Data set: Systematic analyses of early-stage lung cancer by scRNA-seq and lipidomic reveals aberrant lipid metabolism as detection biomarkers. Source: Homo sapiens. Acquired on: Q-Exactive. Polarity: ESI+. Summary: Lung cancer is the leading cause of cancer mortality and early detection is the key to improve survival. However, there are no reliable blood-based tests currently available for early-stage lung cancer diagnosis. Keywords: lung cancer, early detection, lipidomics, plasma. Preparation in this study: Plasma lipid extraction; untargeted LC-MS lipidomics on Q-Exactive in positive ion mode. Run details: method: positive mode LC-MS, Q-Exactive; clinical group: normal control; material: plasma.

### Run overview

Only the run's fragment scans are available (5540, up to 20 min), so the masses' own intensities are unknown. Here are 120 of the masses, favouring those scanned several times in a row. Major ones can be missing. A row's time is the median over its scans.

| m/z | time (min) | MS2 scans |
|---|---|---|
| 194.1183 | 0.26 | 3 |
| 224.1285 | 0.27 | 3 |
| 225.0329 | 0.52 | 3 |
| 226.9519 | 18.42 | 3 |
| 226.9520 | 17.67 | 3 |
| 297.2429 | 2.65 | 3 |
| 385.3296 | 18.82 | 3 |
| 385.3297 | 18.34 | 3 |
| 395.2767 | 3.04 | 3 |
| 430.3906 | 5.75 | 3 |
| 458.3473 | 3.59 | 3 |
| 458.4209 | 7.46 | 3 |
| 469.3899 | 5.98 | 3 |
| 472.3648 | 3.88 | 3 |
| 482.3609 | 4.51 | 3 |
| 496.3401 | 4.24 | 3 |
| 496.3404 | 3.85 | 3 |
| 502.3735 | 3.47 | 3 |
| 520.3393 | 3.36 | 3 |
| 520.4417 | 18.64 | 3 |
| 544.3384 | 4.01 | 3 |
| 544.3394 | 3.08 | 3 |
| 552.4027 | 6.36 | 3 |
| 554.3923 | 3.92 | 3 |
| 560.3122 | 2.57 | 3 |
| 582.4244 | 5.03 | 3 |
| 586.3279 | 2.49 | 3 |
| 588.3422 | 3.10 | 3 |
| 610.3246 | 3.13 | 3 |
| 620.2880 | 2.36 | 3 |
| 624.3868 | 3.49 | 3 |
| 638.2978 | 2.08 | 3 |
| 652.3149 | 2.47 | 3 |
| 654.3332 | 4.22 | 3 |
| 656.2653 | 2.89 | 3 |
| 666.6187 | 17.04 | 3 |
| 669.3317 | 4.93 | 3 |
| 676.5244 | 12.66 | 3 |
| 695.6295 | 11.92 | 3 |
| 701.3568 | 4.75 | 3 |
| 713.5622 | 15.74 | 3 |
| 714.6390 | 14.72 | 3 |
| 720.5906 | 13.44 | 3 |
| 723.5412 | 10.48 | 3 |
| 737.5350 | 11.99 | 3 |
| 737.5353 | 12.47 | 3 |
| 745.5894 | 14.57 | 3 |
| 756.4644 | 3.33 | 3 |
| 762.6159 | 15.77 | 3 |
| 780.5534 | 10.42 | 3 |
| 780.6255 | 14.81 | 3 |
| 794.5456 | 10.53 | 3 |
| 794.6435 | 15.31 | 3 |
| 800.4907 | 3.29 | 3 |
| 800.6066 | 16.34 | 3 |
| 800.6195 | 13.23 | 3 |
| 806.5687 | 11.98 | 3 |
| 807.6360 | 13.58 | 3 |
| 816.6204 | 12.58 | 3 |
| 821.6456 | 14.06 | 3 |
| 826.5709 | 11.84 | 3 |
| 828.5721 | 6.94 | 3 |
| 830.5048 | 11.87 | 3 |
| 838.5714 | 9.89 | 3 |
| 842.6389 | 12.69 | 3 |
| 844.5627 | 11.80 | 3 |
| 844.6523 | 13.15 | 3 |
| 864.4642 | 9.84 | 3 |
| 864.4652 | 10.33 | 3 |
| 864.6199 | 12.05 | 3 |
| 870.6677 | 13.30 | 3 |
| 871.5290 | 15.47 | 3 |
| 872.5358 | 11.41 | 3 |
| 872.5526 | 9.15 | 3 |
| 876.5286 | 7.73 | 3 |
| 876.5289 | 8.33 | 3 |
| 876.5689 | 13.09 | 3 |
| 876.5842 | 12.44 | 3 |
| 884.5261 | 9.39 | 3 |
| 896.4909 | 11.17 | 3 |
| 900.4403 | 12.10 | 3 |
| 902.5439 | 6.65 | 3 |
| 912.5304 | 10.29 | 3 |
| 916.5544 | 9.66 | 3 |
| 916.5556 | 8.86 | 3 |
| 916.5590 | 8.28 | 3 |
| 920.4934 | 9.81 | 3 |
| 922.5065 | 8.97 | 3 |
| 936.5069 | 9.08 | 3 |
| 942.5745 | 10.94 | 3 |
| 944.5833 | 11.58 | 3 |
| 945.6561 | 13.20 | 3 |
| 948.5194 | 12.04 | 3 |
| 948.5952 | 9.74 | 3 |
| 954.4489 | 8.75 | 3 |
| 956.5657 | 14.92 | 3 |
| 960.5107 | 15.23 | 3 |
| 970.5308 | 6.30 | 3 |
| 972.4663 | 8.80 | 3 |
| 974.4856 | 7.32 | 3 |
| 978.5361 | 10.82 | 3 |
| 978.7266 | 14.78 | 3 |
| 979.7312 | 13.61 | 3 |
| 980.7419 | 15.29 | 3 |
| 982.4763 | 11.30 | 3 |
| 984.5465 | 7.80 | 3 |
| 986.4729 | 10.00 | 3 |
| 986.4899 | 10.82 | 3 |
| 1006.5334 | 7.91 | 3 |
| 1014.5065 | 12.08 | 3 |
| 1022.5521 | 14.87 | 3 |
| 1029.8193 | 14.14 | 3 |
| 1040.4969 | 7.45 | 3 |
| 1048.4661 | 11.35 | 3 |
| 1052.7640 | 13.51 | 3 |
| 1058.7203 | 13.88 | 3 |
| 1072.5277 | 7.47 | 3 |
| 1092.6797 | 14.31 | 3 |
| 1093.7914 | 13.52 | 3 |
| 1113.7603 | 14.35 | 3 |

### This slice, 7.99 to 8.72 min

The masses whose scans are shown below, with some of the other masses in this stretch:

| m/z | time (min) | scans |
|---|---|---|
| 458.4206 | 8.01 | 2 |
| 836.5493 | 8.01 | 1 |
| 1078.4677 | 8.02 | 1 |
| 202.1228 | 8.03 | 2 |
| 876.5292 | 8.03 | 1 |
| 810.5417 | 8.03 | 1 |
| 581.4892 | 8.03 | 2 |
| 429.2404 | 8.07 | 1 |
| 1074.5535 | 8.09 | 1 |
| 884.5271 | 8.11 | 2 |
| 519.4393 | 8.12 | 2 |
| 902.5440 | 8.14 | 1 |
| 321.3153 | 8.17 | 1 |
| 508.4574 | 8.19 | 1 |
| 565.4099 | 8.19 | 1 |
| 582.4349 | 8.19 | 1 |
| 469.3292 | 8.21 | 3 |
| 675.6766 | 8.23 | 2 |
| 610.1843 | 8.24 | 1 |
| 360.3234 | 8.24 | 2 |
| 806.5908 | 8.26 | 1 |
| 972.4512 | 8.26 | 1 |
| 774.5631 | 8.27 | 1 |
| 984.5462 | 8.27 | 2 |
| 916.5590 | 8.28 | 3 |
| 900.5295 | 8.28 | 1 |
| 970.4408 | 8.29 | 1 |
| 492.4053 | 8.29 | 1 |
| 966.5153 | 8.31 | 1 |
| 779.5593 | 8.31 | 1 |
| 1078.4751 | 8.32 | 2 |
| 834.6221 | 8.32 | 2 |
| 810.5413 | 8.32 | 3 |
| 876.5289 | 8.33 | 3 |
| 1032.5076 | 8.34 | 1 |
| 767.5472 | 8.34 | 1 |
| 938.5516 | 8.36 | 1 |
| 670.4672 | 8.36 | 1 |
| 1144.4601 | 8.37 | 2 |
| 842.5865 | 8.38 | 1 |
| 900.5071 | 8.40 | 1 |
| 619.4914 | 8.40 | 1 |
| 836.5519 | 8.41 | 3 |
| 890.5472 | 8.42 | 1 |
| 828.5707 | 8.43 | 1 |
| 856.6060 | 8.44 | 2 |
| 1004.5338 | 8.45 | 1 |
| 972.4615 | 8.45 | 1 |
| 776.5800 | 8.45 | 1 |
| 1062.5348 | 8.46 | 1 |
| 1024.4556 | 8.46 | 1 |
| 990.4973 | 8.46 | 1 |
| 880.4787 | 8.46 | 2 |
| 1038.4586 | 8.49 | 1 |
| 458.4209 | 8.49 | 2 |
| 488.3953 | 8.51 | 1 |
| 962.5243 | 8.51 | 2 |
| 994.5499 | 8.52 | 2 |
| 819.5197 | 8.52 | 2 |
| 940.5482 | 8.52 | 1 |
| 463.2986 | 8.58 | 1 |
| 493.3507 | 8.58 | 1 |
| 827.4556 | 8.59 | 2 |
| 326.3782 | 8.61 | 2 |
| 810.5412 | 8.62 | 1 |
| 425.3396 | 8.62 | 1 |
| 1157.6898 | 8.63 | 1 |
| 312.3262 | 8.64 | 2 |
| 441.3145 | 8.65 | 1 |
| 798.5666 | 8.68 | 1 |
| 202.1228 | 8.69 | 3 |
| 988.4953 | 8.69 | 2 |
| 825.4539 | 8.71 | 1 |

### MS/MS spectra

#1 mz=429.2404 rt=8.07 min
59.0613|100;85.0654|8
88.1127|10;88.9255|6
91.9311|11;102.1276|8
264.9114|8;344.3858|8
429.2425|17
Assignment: Tentative composition C24H38KO4+. This scan alone may not settle the call. Much of the strong signal is not assigned to this ion.

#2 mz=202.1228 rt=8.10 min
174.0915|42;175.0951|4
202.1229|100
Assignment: [M+H]+ of C13H15NO; best candidate, uncertain: 6-ethoxy-2,4-dimethylquinoline, CCOc1ccc2nc(C)cc(C)c2c1. Estimated probability 0.67. Class: Quinolines and derivatives.
Structure candidates for C13H15NO [M+H]+, most likely first:
- 67% 6-ethoxy-2,4-dimethylquinoline, CCOc1ccc2nc(C)cc(C)c2c1
- 33% something else
Peaks:
- m/z 174.0915 C11H12NO+
- m/z 202.1229 C13H16NO+ precursor

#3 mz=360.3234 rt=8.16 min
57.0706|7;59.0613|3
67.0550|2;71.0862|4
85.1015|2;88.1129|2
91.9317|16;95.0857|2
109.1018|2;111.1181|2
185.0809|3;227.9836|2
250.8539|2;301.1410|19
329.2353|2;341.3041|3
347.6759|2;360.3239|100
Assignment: Composition C22H43NNaO+; not identified further. Another ion of the same compound would help confirm this.

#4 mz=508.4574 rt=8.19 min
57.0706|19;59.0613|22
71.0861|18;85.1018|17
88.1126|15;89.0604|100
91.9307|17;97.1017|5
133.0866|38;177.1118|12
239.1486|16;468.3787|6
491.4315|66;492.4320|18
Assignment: C28H62NO6+; most likely C28H58O6 as [M+NH4]+. No structure assigned. Estimated probability 0.90. Class: Organooxygen compounds.
Structure candidates for C28H58O6 [M+NH4]+, most likely first:
- 49% 2-[2-[2-[2-(2-octadecoxyethoxy)ethoxy]ethoxy]ethoxy]ethanol, CCCCCCCCCCCCCCCCCCOCCOCCOCCOCCOCCO
- 51% something else
Peaks:
- m/z 57.0706 C4H9+
- m/z 71.0861 C5H11+
- m/z 85.1018 C6H13+
- m/z 97.1017 C7H13+
- m/z 239.1486 C10H23O6+
- m/z 491.4315 C28H59O6+

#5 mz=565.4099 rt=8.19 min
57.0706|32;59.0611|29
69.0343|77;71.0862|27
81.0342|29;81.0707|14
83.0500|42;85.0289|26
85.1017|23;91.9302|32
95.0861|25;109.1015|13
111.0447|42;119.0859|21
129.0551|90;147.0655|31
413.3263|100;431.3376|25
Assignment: C33H57O7+; most likely C33H56O7 as [M+H]+. No structure assigned. Estimated probability 0.82.
Peaks:
- m/z 57.0706 C4H9+
- m/z 69.0343 C4H5O+
- m/z 71.0862 C5H11+
- m/z 81.0342 C5H5O+
- m/z 81.0707 C6H9+
- m/z 83.0500 C5H7O+
- m/z 85.0289 C4H5O2+
- m/z 85.1017 C6H13+
- m/z 95.0861 C7H11+
- m/z 109.1015 C8H13+
- m/z 111.0447 C6H7O2+
- m/z 119.0859 C9H11+
- m/z 129.0551 C6H9O3+
- m/z 147.0655 C6H11O4+
- m/z 413.3263 C24H45O5+
- m/z 431.3376 C24H47O6+

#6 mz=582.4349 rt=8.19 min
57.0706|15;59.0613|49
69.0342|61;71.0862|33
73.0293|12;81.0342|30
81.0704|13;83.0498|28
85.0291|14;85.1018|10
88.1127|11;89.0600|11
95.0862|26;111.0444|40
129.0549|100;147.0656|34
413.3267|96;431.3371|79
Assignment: Appears at about the same time as scan 5, and the two masses fit one molecule, C33H56O7, as [M+H]+ there and [M+NH4]+ here. That would make the ion C33H60NO7+.
Peaks:
- m/z 57.0706 C4H9+
- m/z 69.0342 C4H5O+
- m/z 71.0862 C5H11+
- m/z 73.0293 C3H5O2+
- m/z 81.0342 C5H5O+
- m/z 81.0704 C6H9+
- m/z 83.0498 C5H7O+
- m/z 85.0291 C4H5O2+
- m/z 85.1018 C6H13+
- m/z 95.0862 C7H11+
- m/z 111.0444 C6H7O2+
- m/z 129.0549 C6H9O3+
- m/z 147.0656 C6H11O4+
- m/z 413.3267 C24H45O5+
- m/z 431.3371 C24H47O6+

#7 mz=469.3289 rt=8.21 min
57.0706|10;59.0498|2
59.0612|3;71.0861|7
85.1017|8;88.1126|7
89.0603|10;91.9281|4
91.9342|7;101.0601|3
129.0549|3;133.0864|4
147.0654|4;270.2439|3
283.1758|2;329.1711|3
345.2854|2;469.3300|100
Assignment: Tentative composition C28H46NaO4+. Another ion of the same compound would help confirm this. Estimated probability 0.80.
Peaks:
- m/z 57.0706 C4H9+
- m/z 59.0498 C3H7O+
- m/z 71.0861 C5H11+
- m/z 85.1017 C6H13+
- m/z 101.0601 C5H9O2+
- m/z 129.0549 C6H9O3+
- m/z 147.0654 C6H11O4+
- m/z 469.3300 C28H46NaO4+ precursor

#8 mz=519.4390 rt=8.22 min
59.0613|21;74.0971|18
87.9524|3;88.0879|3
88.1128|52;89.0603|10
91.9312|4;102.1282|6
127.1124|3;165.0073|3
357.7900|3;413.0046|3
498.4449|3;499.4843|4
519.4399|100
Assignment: Tentative composition C31H60NaO4+. Another ion of the same compound would help confirm this.

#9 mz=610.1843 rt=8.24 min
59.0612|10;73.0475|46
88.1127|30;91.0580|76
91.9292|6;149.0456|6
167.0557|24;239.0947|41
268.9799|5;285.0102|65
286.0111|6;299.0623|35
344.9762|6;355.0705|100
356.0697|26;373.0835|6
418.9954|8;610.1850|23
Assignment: Likely siloxane background ion. Estimated probability 0.95.

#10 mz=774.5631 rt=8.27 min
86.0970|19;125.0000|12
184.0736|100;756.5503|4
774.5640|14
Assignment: C42H81NO9P+; most likely C42H80NO9P as [M+H]+. No structure assigned. Estimated probability 0.85. Class: Glycerophospholipids.
Peaks:
- m/z 86.0970 C5H12N+
- m/z 125.0000 C2H6O4P+
- m/z 774.5640 C42H81NO9P+ precursor

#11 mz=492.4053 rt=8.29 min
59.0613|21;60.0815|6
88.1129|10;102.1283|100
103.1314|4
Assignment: Tentative composition C30H54NO4+. Estimated probability 0.65.
Peaks:
- m/z 60.0815 C3H10N+
- m/z 88.1129 C5H14N+
- m/z 102.1283 C6H16N+

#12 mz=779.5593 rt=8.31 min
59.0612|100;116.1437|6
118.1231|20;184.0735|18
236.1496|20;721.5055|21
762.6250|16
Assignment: Fragments with one fitting formula: 118.1231 C6H16NO+, 116.1437 C7H18N+, 59.0612 C2H7N2+.

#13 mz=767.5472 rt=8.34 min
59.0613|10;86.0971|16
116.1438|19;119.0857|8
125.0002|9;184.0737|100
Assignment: Fragments with one fitting formula: 119.0857 C9H11+, 116.1438 C7H18N+, 86.0971 C5H12N+, 59.0613 C2H7N2+.

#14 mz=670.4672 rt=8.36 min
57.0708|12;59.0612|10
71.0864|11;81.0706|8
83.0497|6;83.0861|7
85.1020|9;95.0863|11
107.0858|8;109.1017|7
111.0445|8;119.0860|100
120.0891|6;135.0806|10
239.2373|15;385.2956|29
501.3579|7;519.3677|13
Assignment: C40H64NO7+; most likely C40H60O7 as [M+NH4]+. No structure assigned. Estimated probability 0.81.
Peaks:
- m/z 57.0708 C4H9+
- m/z 71.0864 C5H11+
- m/z 81.0706 C6H9+
- m/z 83.0497 C5H7O+
- m/z 83.0861 C6H11+
- m/z 85.1020 C6H13+
- m/z 95.0863 C7H11+
- m/z 107.0858 C8H11+
- m/z 109.1017 C8H13+
- m/z 111.0445 C6H7O2+
- m/z 119.0860 C9H11+
- m/z 135.0806 C9H11O+
- m/z 239.2373 C16H31O+
- m/z 385.2956 C22H41O5+
- m/z 501.3579 C31H49O5+
- m/z 519.3677 C31H51O6+

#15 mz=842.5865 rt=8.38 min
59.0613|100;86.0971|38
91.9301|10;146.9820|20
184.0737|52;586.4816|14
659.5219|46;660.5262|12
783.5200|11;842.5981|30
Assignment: Neutral losses: C3H9N to 783.5200. Fragments with one fitting formula: 86.0971 C5H12N+, 59.0613 C2H7N2+.

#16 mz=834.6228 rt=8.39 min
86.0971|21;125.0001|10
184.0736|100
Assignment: C45H89NO10P+; most likely C45H88NO10P as [M+H]+. No structure assigned. Estimated probability 0.80. Class: Glycerophospholipids.
Peaks:
- m/z 86.0971 C5H12N+
- m/z 125.0001 C2H6O4P+

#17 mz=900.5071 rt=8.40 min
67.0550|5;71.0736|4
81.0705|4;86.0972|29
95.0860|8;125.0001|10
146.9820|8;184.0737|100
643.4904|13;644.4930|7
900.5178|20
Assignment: Fragments with one fitting formula: 95.0860 C7H11+, 86.0972 C5H12N+.

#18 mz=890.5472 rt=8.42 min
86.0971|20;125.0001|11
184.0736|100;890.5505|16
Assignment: Tentative composition C47H82NNaO11P+. Another ion of the same compound would help confirm this. Estimated probability 0.61.
Peaks:
- m/z 86.0971 C5H12N+
- m/z 890.5505 C47H82NNaO11P+ precursor

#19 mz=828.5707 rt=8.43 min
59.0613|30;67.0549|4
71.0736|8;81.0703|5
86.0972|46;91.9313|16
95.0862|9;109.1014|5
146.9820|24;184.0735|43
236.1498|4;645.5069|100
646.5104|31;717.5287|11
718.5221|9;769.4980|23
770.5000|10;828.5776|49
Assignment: A weak lead: PC 35:1;O2, C43H84NO10P, [M+Na]+. Estimated probability 0.58.
Peaks:
- m/z 67.0549 C5H7+
- m/z 81.0703 C6H9+
- m/z 86.0972 C5H12N+
- m/z 95.0862 C7H11+
- m/z 109.1014 C8H13+
- m/z 146.9820 C2H5NaO4P+
- m/z 236.1498 C10H22NO5+
- m/z 769.4980 C40H75NaO10P+
- m/z 828.5776 C43H84NNaO10P+ precursor

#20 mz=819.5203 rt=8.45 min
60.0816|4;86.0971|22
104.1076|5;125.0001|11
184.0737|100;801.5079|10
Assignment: Fragments with one fitting formula: 104.1076 C5H14NO+, 86.0971 C5H12N+.

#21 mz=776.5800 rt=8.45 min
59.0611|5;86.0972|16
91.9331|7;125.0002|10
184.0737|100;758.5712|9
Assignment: C42H83NO9P+; most likely C42H82NO9P as [M+H]+. No structure assigned. Estimated probability 0.84. Class: Glycerophospholipids.
Peaks:
- m/z 86.0972 C5H12N+
- m/z 125.0002 C2H6O4P+
- m/z 758.5712 C42H81NO8P+

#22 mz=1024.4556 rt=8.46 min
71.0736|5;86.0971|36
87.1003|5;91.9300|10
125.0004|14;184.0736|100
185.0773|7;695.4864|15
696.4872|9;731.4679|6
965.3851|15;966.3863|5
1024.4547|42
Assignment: Neutral losses: C3H9N to 965.3851. Fragments with one fitting formula: 86.0971 C5H12N+.

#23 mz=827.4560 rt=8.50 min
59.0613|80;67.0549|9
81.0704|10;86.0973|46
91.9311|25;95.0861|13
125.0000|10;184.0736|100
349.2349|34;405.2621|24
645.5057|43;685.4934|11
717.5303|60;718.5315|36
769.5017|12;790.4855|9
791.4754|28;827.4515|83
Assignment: Fragments with one fitting formula: 95.0861 C7H11+, 86.0973 C5H12N+, 81.0704 C6H9+, 67.0549 C5H7+, 59.0613 C2H7N2+.

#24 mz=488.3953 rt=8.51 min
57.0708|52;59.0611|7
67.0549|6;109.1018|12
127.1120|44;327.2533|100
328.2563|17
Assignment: Tentative composition C27H54NO6+.
Peaks:
- m/z 57.0708 C4H9+
- m/z 67.0549 C5H7+
- m/z 109.1018 C8H13+
- m/z 127.1120 C8H15O+
- m/z 327.2533 C19H35O4+

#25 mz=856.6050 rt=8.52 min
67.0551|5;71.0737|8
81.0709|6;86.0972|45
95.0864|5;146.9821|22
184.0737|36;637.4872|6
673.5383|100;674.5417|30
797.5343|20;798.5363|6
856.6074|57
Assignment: Tentative composition C45H88NNaO10P+. Another ion of the same compound would help confirm this. Estimated probability 0.68.
Peaks:
- m/z 67.0551 C5H7+
- m/z 81.0709 C6H9+
- m/z 86.0972 C5H12N+
- m/z 95.0864 C7H11+
- m/z 146.9821 C2H5NaO4P+
- m/z 797.5343 C42H79NaO10P+
- m/z 856.6074 C45H88NNaO10P+ precursor

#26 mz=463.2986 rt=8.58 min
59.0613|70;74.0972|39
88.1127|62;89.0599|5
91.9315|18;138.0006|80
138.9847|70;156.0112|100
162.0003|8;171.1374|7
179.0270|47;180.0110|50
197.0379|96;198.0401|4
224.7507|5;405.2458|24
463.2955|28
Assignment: Candidate ion formulas, none certain: C26H43N2O3S+ 0.32. Fragments with one fitting formula: 88.1127 C5H14N+, 74.0972 C4H12N+, 59.0613 C2H7N2+.

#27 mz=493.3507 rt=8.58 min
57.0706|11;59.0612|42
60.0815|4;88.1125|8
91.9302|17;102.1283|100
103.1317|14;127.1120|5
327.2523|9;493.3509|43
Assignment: Composition C27H50NaO6+; not identified further. Much of the strong signal is not assigned to this ion.

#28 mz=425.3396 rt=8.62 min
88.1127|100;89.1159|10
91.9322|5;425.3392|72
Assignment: Candidate ion formulas, none certain: C24H45N2O4+ 0.09. Fragments with one fitting formula: 88.1127 C5H14N+.

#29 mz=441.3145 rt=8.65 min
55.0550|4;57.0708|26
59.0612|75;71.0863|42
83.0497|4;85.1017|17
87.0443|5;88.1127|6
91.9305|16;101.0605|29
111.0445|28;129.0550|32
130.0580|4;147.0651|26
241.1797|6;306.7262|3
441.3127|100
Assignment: Candidate ion formulas, none certain: C24H45N2O3S+ 0.33. Fragments with one fitting formula: 88.1127 C5H14N+, 87.0443 C4H7O2+, 85.1017 C6H13+, 71.0863 C5H11+, 59.0612 C2H7N2+, 57.0708 C4H9+, 55.0550 C4H7+.

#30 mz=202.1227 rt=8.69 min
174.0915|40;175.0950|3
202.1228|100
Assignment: [M+H]+ of C13H15NO; best candidate, uncertain: 6-ethoxy-2,4-dimethylquinoline, CCOc1ccc2nc(C)cc(C)c2c1. Estimated probability 0.67. Class: Quinolines and derivatives.
Structure candidates for C13H15NO [M+H]+, most likely first:
- 67% 6-ethoxy-2,4-dimethylquinoline, CCOc1ccc2nc(C)cc(C)c2c1
- 33% something else
Peaks:
- m/z 174.0915 C11H12NO+
- m/z 202.1228 C13H16NO+ precursor

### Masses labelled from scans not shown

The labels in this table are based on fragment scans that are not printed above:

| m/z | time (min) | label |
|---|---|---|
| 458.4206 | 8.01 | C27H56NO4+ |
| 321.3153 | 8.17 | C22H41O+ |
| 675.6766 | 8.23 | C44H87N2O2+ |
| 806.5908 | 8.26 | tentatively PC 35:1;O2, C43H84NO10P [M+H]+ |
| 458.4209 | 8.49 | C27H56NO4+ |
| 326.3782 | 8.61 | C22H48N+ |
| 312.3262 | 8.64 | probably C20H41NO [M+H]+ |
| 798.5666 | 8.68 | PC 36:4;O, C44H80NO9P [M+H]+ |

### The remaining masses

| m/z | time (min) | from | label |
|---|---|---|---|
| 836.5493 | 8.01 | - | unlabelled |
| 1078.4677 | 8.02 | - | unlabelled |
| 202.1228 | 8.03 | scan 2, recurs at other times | tentatively 6-ethoxy-2,4-dimethylquinoline, C13H15NO [M+H]+ (perhaps background, or a peak's tail) |
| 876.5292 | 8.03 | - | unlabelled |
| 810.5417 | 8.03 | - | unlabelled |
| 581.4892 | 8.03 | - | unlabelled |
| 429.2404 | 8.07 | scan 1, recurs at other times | tentatively C24H38KO4+ (the spectrum may be mixed) (perhaps background, or a peak's tail) |
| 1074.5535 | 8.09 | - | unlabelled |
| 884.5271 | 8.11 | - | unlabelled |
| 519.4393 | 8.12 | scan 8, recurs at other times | tentatively C31H60NaO4+ (perhaps background, or a peak's tail) |
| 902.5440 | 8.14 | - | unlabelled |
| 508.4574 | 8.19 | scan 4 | probably C28H58O6 [M+NH4]+ |
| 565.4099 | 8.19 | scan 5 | probably C33H56O7 [M+H]+ |
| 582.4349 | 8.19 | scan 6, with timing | probably [M+NH4]+ of the molecule that gives 565.4099 (C33H56O7) |
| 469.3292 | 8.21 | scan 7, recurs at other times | tentatively C28H46NaO4+ (perhaps background, or a peak's tail) |
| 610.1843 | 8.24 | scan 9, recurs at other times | probably a siloxane background ion (perhaps background, or a peak's tail) |
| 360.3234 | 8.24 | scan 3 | probably C22H43NNaO+ |
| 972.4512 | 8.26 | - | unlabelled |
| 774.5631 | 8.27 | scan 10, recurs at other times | probably C42H80NO9P [M+H]+ (perhaps background, or a peak's tail) |
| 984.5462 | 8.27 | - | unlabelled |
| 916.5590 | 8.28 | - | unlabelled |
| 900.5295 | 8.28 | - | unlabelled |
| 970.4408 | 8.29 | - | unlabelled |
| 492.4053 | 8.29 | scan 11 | tentatively C30H54NO4+ |
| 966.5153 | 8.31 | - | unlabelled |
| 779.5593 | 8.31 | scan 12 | unlabelled |
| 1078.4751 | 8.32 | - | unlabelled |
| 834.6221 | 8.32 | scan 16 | probably C45H88NO10P [M+H]+ |
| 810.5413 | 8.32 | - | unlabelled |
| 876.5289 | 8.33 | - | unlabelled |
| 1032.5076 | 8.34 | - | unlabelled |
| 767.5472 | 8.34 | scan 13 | unlabelled |
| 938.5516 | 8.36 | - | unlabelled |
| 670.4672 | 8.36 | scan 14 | probably C40H60O7 [M+NH4]+ |
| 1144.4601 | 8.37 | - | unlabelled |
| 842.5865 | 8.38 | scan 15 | unlabelled |
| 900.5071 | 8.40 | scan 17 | unlabelled |
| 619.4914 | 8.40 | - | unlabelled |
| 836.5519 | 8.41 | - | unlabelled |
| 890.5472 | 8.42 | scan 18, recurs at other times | tentatively C47H82NNaO11P+ (perhaps background, or a peak's tail) |
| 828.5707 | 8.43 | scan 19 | tentatively PC 35:1;O2, C43H84NO10P [M+Na]+ |
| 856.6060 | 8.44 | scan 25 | tentatively C45H88NNaO10P+ |
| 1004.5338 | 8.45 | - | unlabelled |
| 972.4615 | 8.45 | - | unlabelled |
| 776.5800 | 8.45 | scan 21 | probably C42H82NO9P [M+H]+ |
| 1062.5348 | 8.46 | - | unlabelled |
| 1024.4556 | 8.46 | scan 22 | unlabelled |
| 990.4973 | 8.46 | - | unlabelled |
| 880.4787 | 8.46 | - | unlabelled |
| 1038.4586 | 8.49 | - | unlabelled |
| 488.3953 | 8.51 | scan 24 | tentatively C27H54NO6+ |
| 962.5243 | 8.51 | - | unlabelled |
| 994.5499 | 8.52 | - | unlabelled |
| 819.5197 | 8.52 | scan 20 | unlabelled |
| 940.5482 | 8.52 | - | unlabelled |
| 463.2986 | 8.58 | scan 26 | unlabelled |
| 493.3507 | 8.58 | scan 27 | probably C27H50NaO6+ (the spectrum may be mixed) |
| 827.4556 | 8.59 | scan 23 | unlabelled |
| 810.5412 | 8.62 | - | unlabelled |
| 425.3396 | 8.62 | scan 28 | unlabelled |
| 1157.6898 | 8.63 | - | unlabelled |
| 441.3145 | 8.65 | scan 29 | unlabelled |
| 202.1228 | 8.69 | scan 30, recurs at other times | tentatively 6-ethoxy-2,4-dimethylquinoline, C13H15NO [M+H]+ (perhaps background, or a peak's tail) |
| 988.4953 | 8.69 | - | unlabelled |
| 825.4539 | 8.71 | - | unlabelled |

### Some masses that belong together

- At 8.19 min, 2 masses probably come from one molecule, C33H56O7: 565.4099 [M+H]+ and 582.4349 [M+NH4]+.